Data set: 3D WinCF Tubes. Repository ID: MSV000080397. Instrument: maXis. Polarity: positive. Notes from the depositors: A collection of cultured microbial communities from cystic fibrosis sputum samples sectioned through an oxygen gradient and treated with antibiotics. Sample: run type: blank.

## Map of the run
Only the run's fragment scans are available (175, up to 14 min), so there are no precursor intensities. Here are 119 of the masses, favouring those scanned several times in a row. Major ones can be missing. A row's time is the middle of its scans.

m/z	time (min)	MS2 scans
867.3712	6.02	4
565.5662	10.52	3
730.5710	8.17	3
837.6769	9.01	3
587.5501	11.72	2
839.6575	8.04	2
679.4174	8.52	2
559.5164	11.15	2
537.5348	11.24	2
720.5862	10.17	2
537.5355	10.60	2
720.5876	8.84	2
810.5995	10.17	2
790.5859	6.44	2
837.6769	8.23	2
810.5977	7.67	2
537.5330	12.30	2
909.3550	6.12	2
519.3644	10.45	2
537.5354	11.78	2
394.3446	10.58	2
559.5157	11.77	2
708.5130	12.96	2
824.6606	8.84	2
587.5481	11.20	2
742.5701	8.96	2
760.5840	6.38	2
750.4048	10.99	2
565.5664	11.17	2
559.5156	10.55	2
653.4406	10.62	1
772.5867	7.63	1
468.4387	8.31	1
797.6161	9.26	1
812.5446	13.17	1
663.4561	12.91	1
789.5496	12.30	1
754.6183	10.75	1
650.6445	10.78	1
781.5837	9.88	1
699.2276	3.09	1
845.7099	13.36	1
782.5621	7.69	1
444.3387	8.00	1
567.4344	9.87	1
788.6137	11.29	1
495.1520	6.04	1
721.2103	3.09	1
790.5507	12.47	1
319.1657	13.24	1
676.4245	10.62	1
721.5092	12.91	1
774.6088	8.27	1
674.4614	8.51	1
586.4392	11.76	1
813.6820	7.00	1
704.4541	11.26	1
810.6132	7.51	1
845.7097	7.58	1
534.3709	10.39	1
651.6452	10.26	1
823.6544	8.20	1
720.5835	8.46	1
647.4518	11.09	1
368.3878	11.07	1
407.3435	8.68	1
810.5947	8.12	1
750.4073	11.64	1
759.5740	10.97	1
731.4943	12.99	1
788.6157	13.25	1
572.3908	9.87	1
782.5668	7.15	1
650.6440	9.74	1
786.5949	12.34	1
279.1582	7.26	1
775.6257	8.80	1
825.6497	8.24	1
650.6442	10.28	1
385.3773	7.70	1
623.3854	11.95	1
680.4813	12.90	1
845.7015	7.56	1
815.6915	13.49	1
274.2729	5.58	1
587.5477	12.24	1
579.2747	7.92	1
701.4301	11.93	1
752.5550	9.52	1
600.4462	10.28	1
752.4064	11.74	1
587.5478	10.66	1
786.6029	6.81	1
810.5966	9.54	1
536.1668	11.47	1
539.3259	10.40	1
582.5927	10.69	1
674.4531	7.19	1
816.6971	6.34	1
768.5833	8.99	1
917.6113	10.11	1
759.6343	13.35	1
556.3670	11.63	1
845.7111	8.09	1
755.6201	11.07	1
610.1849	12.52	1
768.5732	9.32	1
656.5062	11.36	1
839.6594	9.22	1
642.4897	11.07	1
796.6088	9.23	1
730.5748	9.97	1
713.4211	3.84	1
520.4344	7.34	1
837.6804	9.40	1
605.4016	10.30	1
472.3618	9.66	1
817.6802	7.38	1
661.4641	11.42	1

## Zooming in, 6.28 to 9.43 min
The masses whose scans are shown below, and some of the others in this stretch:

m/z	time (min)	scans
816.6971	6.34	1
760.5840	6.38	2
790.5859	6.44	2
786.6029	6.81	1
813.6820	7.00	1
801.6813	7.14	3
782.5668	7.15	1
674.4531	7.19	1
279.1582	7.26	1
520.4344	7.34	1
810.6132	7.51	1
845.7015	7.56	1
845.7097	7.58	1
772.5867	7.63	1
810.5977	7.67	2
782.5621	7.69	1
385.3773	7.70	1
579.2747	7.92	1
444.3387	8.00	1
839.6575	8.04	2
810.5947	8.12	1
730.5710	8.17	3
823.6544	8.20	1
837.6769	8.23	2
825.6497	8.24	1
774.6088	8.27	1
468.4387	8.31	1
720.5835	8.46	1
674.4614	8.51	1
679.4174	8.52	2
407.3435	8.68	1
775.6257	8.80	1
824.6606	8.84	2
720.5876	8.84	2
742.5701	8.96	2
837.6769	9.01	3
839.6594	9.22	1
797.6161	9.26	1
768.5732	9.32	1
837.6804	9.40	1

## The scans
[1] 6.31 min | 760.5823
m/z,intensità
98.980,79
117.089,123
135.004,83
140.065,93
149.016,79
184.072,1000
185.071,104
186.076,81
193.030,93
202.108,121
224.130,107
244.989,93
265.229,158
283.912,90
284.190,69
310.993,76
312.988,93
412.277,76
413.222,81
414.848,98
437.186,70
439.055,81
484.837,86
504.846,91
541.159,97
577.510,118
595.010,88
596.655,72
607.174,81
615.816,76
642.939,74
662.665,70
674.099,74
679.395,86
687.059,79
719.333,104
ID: Fragments are those of a phosphatidylcholine. Mass fits PC 34:1, C42H82NO8P, as [M+H]+.
Peak assignments:
  m/z 202.108 C9H16NO4+

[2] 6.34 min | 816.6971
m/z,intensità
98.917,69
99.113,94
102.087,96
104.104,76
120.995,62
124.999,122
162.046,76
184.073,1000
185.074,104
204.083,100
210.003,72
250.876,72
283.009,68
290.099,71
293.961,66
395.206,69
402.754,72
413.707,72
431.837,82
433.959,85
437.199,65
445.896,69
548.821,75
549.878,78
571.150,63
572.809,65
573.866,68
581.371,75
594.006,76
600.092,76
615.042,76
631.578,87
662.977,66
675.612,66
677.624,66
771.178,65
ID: A weak lead: SM 42:1;O2, C47H95N2O6P, [M+H]+. The selected precursor is its M+1 isotope peak.

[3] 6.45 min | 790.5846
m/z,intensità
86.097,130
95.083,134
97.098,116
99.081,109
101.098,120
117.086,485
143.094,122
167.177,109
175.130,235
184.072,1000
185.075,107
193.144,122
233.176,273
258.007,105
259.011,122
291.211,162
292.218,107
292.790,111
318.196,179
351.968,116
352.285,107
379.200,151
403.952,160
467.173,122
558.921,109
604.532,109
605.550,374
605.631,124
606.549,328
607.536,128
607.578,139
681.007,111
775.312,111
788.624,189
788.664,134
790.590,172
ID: Low-mass fragments fit 167.177 C12H23+, 99.081 C6H11O+, 86.097 C5H12N+.

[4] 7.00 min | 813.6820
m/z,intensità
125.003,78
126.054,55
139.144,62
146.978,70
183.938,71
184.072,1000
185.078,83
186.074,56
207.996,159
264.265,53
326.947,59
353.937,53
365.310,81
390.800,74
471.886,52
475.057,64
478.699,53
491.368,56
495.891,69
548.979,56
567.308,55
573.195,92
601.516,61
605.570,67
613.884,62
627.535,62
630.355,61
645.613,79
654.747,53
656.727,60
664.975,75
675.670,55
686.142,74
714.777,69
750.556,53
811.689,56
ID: Likely the lipid SM 42:2;O2 (C47H93N2O6P, [M+H]+).
Peak assignments:
  m/z 605.570 C35H78N2O3P+
  m/z 126.054 C6H8NO2+

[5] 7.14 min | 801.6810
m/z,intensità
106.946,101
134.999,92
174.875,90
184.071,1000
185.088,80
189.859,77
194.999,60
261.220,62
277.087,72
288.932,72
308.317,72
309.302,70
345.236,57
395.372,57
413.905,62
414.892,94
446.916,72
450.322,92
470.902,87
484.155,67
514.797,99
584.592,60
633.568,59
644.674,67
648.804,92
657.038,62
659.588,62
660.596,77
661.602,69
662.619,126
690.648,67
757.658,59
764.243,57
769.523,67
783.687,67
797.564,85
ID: [M+H]+ of SM 41:1;O2, C46H93N2O6P (rule-based lipid annotation).
Peak assignments:
  m/z 757.658 C44H90N2O5P+ (loss of C2H4O)
  m/z 690.648 C41H89NO4P+ (loss of C5H5NO2)
  m/z 662.619 C39H85NO4P+ (loss of C7H9NO2)
  m/z 644.674 C44H86NO+ (loss of C2H8NO5P)
  m/z 633.568 C36H78N2O4P+ (loss of C10H16O2)
  m/z 261.220 C18H29O+

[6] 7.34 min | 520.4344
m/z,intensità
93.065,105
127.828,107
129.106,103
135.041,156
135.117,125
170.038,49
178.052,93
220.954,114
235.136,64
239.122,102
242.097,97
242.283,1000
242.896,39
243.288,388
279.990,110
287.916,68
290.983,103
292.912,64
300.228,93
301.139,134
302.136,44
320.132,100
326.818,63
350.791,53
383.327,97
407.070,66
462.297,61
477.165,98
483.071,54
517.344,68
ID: Ion formula probably C32H58NO4+. Some main peaks are unassigned, so the spectrum may be mixed.

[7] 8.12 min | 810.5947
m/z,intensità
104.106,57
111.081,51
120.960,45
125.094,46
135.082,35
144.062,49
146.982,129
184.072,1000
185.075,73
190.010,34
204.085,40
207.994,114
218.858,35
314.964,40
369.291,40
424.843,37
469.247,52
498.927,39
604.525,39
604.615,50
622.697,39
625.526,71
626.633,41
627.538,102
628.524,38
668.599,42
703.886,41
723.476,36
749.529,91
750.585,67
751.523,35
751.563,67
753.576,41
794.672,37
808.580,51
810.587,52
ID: Likely the lipid PC 38:4 (C46H84NO8P, [M+H]+).
Peak assignments:
  m/z 753.576 C44H82O7P+ (loss of C2H3NO)
  m/z 751.563 C44H80O7P+ (loss of C2H5NO)
  m/z 668.599 C44H78NO3+ (loss of C2H7O5P)
  m/z 627.538 C41H71O4+ (loss of C5H14NO4P)
  m/z 625.526 C38H74O4P+ (loss of C8H11NO4)
  m/z 111.081 C7H11O+
  m/z 104.106 C5H14NO+

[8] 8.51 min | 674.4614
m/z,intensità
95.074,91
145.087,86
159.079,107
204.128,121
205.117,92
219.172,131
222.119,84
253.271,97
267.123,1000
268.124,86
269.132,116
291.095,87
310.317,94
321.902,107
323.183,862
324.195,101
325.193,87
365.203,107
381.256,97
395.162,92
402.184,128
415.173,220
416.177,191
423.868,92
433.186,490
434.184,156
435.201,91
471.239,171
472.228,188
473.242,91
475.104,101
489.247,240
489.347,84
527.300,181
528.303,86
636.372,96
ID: [M+NH4]+ of C39H60O8, probably CC(C)(C)c1cc(CCC(=O)OCC(CO)(CO)COC(=O)CCc2cc(C(C)(C)C)c(O)c(C(C)(C)C)c2)cc(C(C)(C)C)c1O. This scan alone may not settle the call.
Peak assignments:
  m/z 489.247 C27H37O8+ (loss of C12H27N)
  m/z 435.201 C23H31O8+
  m/z 433.186 C23H29O8+
  m/z 325.193 C25H25+
  m/z 324.195 C21H26NO2+
  m/z 323.183 C18H27O5+
  m/z 269.132 C21H17+
  m/z 267.123 C14H19O5+
  m/z 159.079 C11H11O+
Possible structures for C39H60O8 [M+NH4]+ (probability):
  CC(C)(C)c1cc(CCC(=O)OCC(CO)(CO)COC(=O)CCc2cc(C(C)(C)C)c(O)c(C(C)(C)C)c2)cc(C(C)(C)C)c1O, p=0.73
  something else, p=0.27

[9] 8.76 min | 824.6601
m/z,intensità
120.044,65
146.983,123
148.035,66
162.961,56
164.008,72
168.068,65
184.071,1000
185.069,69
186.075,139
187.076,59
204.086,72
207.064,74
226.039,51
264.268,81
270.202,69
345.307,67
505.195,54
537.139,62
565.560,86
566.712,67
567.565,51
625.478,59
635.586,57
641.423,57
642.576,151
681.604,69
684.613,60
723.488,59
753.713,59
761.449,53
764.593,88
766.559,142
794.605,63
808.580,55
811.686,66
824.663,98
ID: A weak lead: SM 42:5;O2, C47H87N2O6P, [M+NH4]+.
Peak assignments:
  m/z 824.663 C47H91N3O6P+ precursor
  m/z 764.593 C45H83NO6P+ (loss of C2H8N2)
  m/z 264.268 C18H34N+
  m/z 120.044 C7H6NO+

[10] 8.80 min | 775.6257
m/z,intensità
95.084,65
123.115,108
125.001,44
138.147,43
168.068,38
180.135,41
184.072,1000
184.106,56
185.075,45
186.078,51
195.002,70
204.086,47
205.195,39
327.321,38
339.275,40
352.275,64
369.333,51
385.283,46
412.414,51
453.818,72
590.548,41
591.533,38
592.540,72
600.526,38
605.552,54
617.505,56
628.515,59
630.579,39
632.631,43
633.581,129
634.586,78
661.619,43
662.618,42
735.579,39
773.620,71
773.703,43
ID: Ion formula probably C43H88N2O7P+. This scan alone may not settle the call.
Peak assignments:
  m/z 662.618 C39H85NO4P+ (loss of C4H3NO3)
  m/z 634.586 C37H81NO4P+ (loss of C6H7NO3)
  m/z 632.631 C42H82NO2+ (loss of CH6NO5P)
  m/z 605.552 C39H73O4+
  m/z 590.548 C38H72NO3+
  m/z 412.414 C26H54NO2+
  m/z 369.333 C23H45O3+
  m/z 339.275 C16H40N2O3P+

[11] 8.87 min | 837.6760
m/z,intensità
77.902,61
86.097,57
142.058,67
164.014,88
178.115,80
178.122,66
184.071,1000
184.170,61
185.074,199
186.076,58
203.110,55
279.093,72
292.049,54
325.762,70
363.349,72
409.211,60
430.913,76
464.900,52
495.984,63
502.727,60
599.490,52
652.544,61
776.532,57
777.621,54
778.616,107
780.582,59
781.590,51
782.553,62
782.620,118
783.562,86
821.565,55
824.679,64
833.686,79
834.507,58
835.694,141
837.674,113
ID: Ion formula probably C49H94N2O6P+. This scan alone may not settle the call. Some main peaks are unassigned, so the spectrum may be mixed.

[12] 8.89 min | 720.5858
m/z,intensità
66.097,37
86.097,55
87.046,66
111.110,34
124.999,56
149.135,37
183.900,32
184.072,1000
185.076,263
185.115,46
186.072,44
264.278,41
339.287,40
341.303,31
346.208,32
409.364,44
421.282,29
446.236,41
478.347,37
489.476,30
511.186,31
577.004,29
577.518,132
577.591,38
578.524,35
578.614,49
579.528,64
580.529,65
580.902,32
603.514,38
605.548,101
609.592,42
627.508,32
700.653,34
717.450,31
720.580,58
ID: Level 3: PC O-32:0 | C40H82NO7P | [M+H]+.
Peak assignments:
  m/z 720.580 C40H83NO7P+ precursor
  m/z 605.548 C39H73O4+
  m/z 580.529 C36H70NO4+
  m/z 577.518 C37H69O4+
  m/z 409.364 C26H49O3+
  m/z 339.287 C21H39O3+
  m/z 185.115 C10H17O3+
  m/z 124.999 C2H6O4P+
  m/z 86.097 C5H12N+

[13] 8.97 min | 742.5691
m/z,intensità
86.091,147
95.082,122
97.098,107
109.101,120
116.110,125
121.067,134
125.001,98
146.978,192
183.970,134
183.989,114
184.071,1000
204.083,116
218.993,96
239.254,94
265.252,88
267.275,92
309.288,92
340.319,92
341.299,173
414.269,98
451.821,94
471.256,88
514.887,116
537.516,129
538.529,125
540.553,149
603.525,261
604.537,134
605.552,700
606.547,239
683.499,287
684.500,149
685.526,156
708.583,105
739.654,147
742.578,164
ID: Ion formula probably C42H81NO7P+. This scan alone may not settle the call.

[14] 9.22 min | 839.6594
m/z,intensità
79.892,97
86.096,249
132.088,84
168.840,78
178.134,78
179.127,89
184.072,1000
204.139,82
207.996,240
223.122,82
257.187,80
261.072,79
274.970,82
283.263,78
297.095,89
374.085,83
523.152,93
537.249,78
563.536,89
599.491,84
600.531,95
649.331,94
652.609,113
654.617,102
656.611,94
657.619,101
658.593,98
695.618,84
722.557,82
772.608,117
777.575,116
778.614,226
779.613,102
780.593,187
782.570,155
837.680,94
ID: A weak lead: PC O-40:5, C48H88NO7P, [M+NH4]+. This scan alone may not settle the call.
Peak assignments:
  m/z 780.593 C45H83NO7P+ (loss of C3H9N)
  m/z 778.614 C46H85NO6P+ (loss of C2H7NO)
  m/z 722.557 C46H77NO3P+
  m/z 654.617 C44H80NO2+ (loss of C4H12NO5P)
  m/z 600.531 C39H70NO3+
  m/z 283.263 C18H35O2+
  m/z 204.139 C13H18NO+
  m/z 179.127 C8H19O4+
  m/z 86.096 C5H12N+

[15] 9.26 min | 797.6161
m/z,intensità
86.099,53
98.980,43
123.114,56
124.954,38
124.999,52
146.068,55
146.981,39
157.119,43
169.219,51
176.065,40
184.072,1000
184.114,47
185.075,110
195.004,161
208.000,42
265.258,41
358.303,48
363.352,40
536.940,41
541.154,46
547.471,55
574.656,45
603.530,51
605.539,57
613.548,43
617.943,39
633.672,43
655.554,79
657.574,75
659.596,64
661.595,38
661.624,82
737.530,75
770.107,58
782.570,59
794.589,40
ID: Ion formula probably C45H86N2O7P+.
Peak assignments:
  m/z 208.000 C5H7NO6P+

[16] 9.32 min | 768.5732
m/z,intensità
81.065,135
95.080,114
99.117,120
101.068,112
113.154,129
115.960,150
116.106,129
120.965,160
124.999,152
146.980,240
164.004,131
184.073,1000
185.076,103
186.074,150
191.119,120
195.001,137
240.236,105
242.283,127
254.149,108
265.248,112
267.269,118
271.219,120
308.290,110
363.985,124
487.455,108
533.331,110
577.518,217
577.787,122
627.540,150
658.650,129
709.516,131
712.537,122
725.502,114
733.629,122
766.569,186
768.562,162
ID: Ion formula probably C40H83NO10P+.
Peak assignments:
  m/z 577.518 C37H69O4+
  m/z 267.269 C18H35O+
  m/z 254.149 C10H25NO4P+
  m/z 242.283 C16H36N+
  m/z 186.074 C8H12NO4+
  m/z 124.999 C2H6O4P+
  m/z 116.106 C6H14NO+
  m/z 99.117 C7H15+

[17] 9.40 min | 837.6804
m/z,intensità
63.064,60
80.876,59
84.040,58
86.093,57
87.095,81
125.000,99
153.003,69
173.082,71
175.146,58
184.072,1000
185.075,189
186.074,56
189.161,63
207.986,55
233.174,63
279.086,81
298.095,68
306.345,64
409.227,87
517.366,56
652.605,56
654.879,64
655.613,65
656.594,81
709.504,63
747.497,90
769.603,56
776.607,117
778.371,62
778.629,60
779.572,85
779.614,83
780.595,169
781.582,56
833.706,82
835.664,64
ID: A weak lead: SM 44:4;O2, C49H93N2O6P, [M+H]+.
Peak assignments:
  m/z 656.594 C43H78NO3+ (loss of C6H16NO3P)
  m/z 517.366 C28H54O6P+
  m/z 125.000 C2H6O4P+

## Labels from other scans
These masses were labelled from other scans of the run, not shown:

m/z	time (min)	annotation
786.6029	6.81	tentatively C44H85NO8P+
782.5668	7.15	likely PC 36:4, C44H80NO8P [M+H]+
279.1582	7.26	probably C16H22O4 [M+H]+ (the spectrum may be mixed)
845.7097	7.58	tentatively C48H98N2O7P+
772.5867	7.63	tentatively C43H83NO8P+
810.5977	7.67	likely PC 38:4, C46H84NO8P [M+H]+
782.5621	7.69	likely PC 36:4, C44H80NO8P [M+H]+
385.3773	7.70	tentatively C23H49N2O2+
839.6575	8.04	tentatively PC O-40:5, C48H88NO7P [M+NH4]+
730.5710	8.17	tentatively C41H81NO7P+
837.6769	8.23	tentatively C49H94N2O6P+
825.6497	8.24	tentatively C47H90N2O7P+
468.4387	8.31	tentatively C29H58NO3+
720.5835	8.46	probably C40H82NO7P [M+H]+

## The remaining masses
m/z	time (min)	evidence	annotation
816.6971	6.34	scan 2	perhaps an isotope peak of C47H96N2O6P+
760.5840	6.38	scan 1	PC 34:1, C42H82NO8P [M+H]+
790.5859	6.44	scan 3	unassigned
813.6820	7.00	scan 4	likely SM 42:2;O2, C47H93N2O6P [M+H]+
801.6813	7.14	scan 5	SM 41:1;O2, C46H93N2O6P [M+H]+
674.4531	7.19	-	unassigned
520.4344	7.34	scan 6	tentatively C32H58NO4+ (the spectrum may be mixed)
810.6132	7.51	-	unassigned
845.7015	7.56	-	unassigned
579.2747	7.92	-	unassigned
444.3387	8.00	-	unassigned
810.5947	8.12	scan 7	likely PC 38:4, C46H84NO8P [M+H]+
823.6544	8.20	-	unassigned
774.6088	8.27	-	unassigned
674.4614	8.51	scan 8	likely CC(C)(C)c1cc(CCC(=O)OCC(CO)(CO)COC(=O)CCc2cc(C(C)(C)C)c(O)c(C(C)(C)C)c2)cc(C(C)(C)C)c1O, C39H60O8 [M+NH4]+, usually a lab contaminant
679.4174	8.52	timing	probably [M+Na]+ of the molecule that gives 674.4614 (C39H60O8), usually a lab contaminant
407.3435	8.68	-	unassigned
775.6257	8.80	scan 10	tentatively C43H88N2O7P+
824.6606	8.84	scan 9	tentatively SM 42:5;O2, C47H87N2O6P [M+NH4]+
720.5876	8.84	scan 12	PC O-32:0, C40H82NO7P [M+H]+
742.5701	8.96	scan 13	tentatively C42H81NO7P+
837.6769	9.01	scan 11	tentatively C49H94N2O6P+ (the spectrum may be mixed)
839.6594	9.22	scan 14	tentatively PC O-40:5, C48H88NO7P [M+NH4]+
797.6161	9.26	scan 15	tentatively C45H86N2O7P+
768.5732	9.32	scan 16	tentatively C40H83NO10P+
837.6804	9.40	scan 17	tentatively SM 44:4;O2, C49H93N2O6P [M+H]+

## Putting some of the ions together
- At 8.51 min, 2 masses probably come from one molecule, likely CC(C)(C)c1cc(CCC(=O)OCC(CO)(CO)COC(=O)CCc2cc(C(C)(C)C)c(O)c(C(C)(C)C)c2)cc(C(C)(C)C)c1O (C39H60O8), usually a lab contaminant: 674.4614 [M+NH4]+ and 679.4174 [M+Na]+.